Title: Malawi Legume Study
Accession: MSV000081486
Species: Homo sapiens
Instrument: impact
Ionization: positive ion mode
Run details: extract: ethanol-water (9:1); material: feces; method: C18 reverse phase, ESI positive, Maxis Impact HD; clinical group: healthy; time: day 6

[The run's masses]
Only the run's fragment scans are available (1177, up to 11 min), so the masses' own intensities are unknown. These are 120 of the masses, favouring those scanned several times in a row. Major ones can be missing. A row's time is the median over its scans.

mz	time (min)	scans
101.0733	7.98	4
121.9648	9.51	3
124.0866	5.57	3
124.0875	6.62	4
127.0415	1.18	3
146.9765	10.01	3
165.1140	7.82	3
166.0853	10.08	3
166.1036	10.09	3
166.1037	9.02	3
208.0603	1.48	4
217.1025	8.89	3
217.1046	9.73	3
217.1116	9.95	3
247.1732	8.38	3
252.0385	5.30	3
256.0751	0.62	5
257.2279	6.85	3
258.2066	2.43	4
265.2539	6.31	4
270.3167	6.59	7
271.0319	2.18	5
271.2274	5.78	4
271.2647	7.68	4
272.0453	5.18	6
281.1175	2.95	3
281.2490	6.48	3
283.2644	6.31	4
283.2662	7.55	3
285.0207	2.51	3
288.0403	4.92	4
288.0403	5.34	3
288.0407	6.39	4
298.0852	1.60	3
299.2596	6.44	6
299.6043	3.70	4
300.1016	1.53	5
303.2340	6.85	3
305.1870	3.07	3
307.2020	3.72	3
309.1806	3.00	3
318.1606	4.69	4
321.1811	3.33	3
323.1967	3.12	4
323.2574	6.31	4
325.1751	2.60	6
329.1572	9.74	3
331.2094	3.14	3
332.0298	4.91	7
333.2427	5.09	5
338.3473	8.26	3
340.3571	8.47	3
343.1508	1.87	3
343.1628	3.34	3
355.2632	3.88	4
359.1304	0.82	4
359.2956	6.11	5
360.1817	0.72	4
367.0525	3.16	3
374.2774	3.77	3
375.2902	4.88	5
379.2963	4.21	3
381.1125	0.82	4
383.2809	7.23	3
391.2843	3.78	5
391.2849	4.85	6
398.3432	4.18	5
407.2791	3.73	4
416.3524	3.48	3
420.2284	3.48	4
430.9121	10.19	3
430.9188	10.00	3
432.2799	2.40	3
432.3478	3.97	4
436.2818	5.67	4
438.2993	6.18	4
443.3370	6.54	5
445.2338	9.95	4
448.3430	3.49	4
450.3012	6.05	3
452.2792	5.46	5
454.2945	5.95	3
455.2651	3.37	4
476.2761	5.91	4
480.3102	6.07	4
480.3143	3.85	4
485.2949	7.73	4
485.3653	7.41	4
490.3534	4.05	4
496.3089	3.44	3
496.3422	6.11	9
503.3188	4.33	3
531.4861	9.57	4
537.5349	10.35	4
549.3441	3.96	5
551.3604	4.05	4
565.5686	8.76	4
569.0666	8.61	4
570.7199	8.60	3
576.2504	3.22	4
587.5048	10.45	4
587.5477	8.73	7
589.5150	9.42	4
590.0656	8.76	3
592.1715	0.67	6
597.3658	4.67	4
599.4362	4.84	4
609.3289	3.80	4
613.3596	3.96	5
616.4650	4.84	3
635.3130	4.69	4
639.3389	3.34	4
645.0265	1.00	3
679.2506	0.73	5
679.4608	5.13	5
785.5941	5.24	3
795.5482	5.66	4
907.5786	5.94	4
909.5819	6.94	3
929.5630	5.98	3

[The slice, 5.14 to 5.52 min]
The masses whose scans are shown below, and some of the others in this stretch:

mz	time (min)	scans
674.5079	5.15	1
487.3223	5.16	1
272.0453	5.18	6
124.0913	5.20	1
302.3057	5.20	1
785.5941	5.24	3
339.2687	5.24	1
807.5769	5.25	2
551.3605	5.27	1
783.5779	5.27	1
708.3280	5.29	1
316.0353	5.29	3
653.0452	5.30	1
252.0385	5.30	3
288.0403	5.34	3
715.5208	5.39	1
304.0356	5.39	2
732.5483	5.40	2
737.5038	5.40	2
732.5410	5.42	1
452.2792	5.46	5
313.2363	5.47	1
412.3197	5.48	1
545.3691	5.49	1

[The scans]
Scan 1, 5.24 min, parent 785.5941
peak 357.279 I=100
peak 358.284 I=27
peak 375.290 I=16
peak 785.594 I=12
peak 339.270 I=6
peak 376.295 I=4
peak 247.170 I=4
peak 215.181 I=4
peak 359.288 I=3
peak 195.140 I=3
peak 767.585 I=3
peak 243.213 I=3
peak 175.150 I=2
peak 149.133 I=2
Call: The ion is C48H81O8+.
Assigned peaks:
  339.270 C24H35O+
  357.279 C24H37O2+
  375.290 C24H39O3+
  785.594 C48H81O8+ (precursor)

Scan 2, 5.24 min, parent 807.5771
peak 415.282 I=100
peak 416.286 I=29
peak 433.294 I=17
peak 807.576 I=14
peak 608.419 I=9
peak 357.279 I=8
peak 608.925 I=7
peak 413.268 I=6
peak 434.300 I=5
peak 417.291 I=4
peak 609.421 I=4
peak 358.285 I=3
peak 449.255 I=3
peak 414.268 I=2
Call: The ion is C48H80NaO8+. Class: Steroids and steroid derivatives.

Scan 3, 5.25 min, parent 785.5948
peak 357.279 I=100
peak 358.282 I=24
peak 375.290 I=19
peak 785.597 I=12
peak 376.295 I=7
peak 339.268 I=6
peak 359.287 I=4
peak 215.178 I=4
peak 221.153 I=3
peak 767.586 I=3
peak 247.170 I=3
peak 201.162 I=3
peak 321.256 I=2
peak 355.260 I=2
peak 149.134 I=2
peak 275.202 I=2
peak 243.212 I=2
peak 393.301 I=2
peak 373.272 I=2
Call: The ion is C48H81O8+.
Assigned peaks:
  339.268 C24H35O+
  357.279 C24H37O2+
  375.290 C24H39O3+
  785.597 C48H81O8+ (precursor)

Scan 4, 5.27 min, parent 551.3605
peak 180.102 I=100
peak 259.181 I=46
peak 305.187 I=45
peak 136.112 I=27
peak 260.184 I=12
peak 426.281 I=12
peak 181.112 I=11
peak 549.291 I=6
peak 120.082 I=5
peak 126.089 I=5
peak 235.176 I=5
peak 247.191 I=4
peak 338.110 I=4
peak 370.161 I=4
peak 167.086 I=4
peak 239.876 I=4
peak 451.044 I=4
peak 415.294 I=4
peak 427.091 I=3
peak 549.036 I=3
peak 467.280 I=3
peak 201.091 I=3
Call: Small ions: 136.112 C9H14N+, 120.082 C8H10N+.

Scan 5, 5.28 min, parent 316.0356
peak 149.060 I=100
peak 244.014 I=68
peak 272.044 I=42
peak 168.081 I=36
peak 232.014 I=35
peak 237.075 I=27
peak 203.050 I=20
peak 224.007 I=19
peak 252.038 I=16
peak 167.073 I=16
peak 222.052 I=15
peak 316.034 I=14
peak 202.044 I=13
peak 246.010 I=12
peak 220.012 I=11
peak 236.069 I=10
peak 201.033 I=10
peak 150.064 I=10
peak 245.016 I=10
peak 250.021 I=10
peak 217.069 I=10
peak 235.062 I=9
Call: The ion is C14H10ClF3NO2+.
Assigned peaks:
  149.060 C9H9O2+
  168.081 C12H10N+
  203.050 C12H8FO2+
  220.012 C9H6ClF3N+ (loss of C5H4O2)
  222.052 C12H7F3N+ (loss of C2H3ClO2)
  224.007 C11H5ClF2N+ (loss of C3H5FO2)
  232.014 C10H6ClF3N+ (loss of C4H4O2)
  236.069 C13H9F3N+ (loss of CHClO2)
  244.014 C11H6ClF3N+ (loss of C3H4O2)
  246.010 C13H6ClFNO+
  250.021 C13H7ClF2N+ (loss of CH3FO2)
  272.044 C13H10ClF3N+ (loss of CO2)
  316.034 C14H10ClF3NO2+ (precursor)

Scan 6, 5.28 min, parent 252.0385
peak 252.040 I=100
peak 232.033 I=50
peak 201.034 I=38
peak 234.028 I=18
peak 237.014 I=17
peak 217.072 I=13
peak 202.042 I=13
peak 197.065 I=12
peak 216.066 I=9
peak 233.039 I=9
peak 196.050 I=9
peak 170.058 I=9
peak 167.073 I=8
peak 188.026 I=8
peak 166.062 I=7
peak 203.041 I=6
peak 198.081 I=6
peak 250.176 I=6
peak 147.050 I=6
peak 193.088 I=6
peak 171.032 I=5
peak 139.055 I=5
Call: Neutral losses: H2O to 234.028, HF to 232.033.

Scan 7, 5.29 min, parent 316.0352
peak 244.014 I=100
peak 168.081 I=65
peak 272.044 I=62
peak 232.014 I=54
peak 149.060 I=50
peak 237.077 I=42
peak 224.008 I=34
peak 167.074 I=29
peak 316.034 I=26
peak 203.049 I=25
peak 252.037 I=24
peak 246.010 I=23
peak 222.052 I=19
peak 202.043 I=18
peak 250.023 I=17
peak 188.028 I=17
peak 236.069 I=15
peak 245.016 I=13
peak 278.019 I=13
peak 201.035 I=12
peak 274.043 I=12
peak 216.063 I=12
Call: Putatively Efavirenz (C14H9ClF3NO2, [M+H]+): O=C1Nc2ccc(Cl)cc2C(C#CC2CC2)(C(F)(F)F)O1.
Assigned peaks:
  168.081 C12H10N+
  201.035 C12H6FO2+
  203.049 C12H8FO2+
  222.052 C12H7F3N+ (loss of C2H3ClO2)
  232.014 C10H6ClF3N+ (loss of C4H4O2)
  236.069 C13H9F3N+ (loss of CHClO2)
  244.014 C11H6ClF3N+ (loss of C3H4O2)
  246.010 C13H6ClFNO+
  252.037 C13H9ClF2N+ (loss of CHFO2)
  272.044 C13H10ClF3N+ (loss of CO2)
  316.034 C14H10ClF3NO2+ (precursor)

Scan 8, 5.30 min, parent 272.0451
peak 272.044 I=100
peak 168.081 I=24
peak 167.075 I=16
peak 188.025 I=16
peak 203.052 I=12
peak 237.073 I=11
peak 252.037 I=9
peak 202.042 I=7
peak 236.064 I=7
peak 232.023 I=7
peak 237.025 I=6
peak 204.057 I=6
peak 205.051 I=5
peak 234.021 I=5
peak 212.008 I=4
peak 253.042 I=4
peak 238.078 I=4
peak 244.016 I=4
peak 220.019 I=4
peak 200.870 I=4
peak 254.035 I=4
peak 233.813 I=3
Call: Tentative composition C13H10ClF3N+.

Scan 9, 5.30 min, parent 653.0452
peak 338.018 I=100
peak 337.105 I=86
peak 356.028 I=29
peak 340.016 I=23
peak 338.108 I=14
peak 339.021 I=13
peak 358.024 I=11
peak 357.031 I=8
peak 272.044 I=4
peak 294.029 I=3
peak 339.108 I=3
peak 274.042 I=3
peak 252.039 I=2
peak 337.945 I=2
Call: Appears at about the same time as scan 7, and the two masses fit one molecule, C14H9ClF3NO2, as [M+H]+ there and [2M+Na]+ here. Efavirenz, O=C1Nc2ccc(Cl)cc2C(C#CC2CC2)(C(F)(F)F)O1 or a close isomer (C14H9ClF3NO2, [2M+Na]+). This ion alone may not settle the call.

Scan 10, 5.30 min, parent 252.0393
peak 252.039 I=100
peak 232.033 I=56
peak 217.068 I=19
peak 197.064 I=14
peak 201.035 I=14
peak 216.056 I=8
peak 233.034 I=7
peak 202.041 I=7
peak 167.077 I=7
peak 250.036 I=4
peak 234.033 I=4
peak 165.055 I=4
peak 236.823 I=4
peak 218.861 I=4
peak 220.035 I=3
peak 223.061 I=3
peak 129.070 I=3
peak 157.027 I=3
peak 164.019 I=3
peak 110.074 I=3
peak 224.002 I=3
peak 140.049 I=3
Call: Neutral losses: HF to 232.033.

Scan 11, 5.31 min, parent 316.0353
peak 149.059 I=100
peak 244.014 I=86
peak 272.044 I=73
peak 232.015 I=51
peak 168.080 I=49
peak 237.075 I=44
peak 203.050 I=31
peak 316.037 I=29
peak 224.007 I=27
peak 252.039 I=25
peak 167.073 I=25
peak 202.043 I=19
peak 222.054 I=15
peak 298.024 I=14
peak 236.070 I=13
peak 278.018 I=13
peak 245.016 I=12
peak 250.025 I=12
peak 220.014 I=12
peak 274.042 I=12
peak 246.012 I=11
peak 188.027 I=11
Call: The ion is C14H10ClF3NO2+.
Assigned peaks:
  149.059 C9H9O2+
  168.080 C12H10N+
  203.050 C12H8FO2+
  220.014 C9H6ClF3N+ (loss of C5H4O2)
  222.054 C12H7F3N+ (loss of C2H3ClO2)
  236.070 C13H9F3N+ (loss of CHClO2)
  244.014 C11H6ClF3N+ (loss of C3H4O2)
  250.025 C10H8ClF3NO+ (loss of C4H2O)
  272.044 C13H10ClF3N+ (loss of CO2)
  298.024 C14H8ClF3NO+ (loss of H2O)
  316.037 C14H10ClF3NO2+ (precursor)

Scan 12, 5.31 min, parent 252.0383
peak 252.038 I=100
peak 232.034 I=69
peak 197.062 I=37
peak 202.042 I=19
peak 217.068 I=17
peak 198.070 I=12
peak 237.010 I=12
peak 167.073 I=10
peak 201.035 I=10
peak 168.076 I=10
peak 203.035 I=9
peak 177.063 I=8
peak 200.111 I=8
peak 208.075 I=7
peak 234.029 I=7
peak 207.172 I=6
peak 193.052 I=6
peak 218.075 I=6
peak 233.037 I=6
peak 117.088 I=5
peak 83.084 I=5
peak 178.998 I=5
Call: Neutral losses: H2O to 234.029.

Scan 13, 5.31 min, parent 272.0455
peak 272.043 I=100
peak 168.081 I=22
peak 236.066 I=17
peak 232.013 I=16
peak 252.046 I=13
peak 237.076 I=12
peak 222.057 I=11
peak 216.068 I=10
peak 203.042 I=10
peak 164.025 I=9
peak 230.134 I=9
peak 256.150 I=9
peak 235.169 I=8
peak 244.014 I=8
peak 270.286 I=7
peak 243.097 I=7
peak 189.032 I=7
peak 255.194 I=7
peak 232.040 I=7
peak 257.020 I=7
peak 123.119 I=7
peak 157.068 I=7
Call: Tentative composition C13H10ClF3N+.

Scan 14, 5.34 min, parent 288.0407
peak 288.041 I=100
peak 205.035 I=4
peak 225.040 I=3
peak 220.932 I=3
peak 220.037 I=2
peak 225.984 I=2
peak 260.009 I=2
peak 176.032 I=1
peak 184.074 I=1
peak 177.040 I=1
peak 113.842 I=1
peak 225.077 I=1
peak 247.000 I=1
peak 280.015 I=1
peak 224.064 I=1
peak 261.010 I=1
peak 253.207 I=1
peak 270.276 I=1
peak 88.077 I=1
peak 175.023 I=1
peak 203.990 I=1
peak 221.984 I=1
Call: Neutral losses: C2H4 to 260.009. Small ions: 88.077 C4H10NO+.

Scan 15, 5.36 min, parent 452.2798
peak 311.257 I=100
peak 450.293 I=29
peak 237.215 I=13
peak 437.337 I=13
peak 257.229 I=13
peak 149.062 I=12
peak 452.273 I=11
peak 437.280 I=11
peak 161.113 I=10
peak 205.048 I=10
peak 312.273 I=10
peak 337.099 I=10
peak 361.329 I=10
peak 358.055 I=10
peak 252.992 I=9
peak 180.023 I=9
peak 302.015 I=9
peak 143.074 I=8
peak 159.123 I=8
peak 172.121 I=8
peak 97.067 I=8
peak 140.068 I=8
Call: Level 3: LPE 16:1 | C21H42NO7P | [M+H]+.
Assigned peaks:
  205.048 C4H14O7P+
  311.257 C19H35O3+
  452.273 C21H43NO7P+ (precursor)

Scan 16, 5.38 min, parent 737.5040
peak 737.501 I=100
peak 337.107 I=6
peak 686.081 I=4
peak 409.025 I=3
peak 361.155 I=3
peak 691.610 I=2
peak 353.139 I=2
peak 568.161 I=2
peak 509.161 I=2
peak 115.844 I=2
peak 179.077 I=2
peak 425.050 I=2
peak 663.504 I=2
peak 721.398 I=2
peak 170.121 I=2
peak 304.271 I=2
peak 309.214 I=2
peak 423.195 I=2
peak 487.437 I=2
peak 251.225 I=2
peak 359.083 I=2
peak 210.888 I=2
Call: The ion is C36H74NaO13+. This ion alone may not settle the call.

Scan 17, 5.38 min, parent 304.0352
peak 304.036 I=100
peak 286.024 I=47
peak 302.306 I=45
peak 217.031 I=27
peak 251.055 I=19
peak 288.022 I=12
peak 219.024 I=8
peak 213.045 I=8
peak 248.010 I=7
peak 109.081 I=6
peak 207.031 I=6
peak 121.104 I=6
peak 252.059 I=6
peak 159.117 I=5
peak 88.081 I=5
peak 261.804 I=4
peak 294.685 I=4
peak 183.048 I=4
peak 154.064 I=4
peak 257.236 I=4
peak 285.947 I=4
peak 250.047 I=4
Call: Ion C13H10ClF3NO2+, likely [M+H]+ of C13H9ClF3NO2; structure open.
Assigned peaks:
  154.064 C11H8N+
  248.010 C10H6ClF3NO+ (loss of C3H4O)
  250.047 C13H7F3NO+
  286.024 C13H8ClF3NO+ (loss of H2O)
  304.036 C13H10ClF3NO2+ (precursor)

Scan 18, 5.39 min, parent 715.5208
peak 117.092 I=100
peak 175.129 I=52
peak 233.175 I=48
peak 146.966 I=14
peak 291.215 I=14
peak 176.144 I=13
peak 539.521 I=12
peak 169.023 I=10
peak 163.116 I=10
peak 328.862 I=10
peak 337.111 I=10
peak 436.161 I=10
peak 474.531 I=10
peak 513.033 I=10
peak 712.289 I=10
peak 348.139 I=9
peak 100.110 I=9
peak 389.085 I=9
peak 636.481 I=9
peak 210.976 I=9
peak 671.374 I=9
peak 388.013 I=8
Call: Likely PPG (12), CC(O)COC(C)COC(C)COC(C)COC(C)COC(C)COC(C)COC(C)COC(C)COC(C)COC(C)COC(C)CO (C36H74O13, [M+H]+).
Candidates for C36H74O13 [M+H]+, with the chance of each:
  PPG (12), CC(O)COC(C)COC(C)COC(C)COC(C)COC(C)COC(C)COC(C)COC(C)COC(C)COC(C)COC(C)CO (0.83)
  other (0.17)
Assigned peaks:
  117.092 C6H13O2+
  233.175 C12H25O4+
  291.215 C15H31O5+
  337.111 C13H21O10+

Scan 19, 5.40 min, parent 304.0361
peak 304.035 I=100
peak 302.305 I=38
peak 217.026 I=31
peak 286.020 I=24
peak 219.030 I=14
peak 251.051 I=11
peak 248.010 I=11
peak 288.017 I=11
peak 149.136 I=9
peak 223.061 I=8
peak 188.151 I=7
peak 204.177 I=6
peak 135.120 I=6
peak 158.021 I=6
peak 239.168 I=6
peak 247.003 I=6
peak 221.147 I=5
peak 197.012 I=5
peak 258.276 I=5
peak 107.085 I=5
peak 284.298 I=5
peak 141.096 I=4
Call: Tentative composition C13H10ClF3NO2+. A better scan would help confirm this.

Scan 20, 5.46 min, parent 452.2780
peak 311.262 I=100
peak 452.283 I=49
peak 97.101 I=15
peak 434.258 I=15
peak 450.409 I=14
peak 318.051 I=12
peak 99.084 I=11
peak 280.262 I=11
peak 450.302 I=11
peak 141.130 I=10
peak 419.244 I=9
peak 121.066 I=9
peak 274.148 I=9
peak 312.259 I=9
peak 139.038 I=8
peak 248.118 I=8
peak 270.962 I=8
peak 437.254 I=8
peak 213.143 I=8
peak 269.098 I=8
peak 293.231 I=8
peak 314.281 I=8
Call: Level 3: LPE 16:1 | C21H42NO7P | [M+H]+.
Assigned peaks:
  97.101 C7H13+
  121.066 C8H9O+
  139.038 C7H7O3+
  280.262 C18H34NO+
  452.283 C21H43NO7P+ (precursor)

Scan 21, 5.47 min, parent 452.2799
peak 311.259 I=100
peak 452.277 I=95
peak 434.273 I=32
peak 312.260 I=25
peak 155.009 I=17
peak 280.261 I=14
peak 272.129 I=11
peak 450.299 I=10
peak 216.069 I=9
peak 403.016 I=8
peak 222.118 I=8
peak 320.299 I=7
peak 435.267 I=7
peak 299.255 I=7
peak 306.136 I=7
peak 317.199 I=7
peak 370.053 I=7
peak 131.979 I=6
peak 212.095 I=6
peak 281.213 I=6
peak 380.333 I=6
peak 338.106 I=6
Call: Level 3: LPE 16:1 | C21H42NO7P | [M+H]+. Double-bond position and branching are not determined.
Assigned peaks:
  155.009 C3H8O5P+
  280.261 C18H34NO+
  281.213 C17H29O3+
  311.259 C19H35O3+
  452.277 C21H43NO7P+ (precursor)

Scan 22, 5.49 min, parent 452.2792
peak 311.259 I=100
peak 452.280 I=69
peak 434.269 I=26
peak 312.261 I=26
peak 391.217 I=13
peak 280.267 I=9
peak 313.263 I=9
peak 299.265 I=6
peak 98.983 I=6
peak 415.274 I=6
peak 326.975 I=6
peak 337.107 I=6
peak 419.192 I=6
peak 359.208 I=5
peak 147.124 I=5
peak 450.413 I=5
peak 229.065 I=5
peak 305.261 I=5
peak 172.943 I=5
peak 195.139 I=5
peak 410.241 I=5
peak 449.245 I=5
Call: lysophosphatidylethanolamine; LPE 16:1; C21H42NO7P; [M+H]+.
Assigned peaks:
  98.983 H4O4P+
  195.139 C12H19O2+
  311.259 C19H35O3+
  434.269 C21H41NO6P+ (loss of H2O)
  452.280 C21H43NO7P+ (precursor)

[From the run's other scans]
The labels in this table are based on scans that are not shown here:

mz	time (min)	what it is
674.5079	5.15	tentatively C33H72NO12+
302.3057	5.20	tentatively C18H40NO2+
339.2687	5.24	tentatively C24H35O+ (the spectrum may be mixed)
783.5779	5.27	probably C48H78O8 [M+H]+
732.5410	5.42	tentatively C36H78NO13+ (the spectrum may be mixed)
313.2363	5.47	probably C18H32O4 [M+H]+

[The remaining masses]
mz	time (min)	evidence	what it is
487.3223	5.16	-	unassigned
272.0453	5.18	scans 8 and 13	tentatively C13H10ClF3N+
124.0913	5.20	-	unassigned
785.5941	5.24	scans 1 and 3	C48H81O8+
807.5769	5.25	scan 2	C48H80NaO8+
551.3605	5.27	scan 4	unassigned
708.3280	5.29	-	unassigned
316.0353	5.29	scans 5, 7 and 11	putatively Efavirenz, C14H9ClF3NO2 [M+H]+
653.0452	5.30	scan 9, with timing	probably [2M+Na]+ of the molecule that gives 316.0353 (putatively Efavirenz)
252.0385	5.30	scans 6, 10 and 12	unassigned
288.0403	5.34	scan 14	unassigned
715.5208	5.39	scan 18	likely PPG (12), C36H74O13 [M+H]+, usually a lab contaminant
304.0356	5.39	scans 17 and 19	probably C13H9ClF3NO2 [M+H]+
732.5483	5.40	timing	probably [M+NH4]+ of the molecule that gives 715.5208 (likely PPG (12)), usually a lab contaminant
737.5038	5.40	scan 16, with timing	probably [M+Na]+ of the molecule that gives 715.5208 (likely PPG (12)), usually a lab contaminant
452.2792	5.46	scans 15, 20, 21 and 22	LPE 16:1, C21H42NO7P [M+H]+
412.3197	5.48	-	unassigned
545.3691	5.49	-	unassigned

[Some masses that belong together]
- At 5.29 min, 2 masses probably come from one molecule, putatively Efavirenz (C14H9ClF3NO2): 316.0353 [M+H]+ and 653.0452 [2M+Na]+.
- At 5.39 min, 3 masses probably come from one molecule, likely PPG (12) (C36H74O13), usually a lab contaminant: 715.5208 [M+H]+, 737.5038 [M+Na]+ and 732.5483 [M+NH4]+.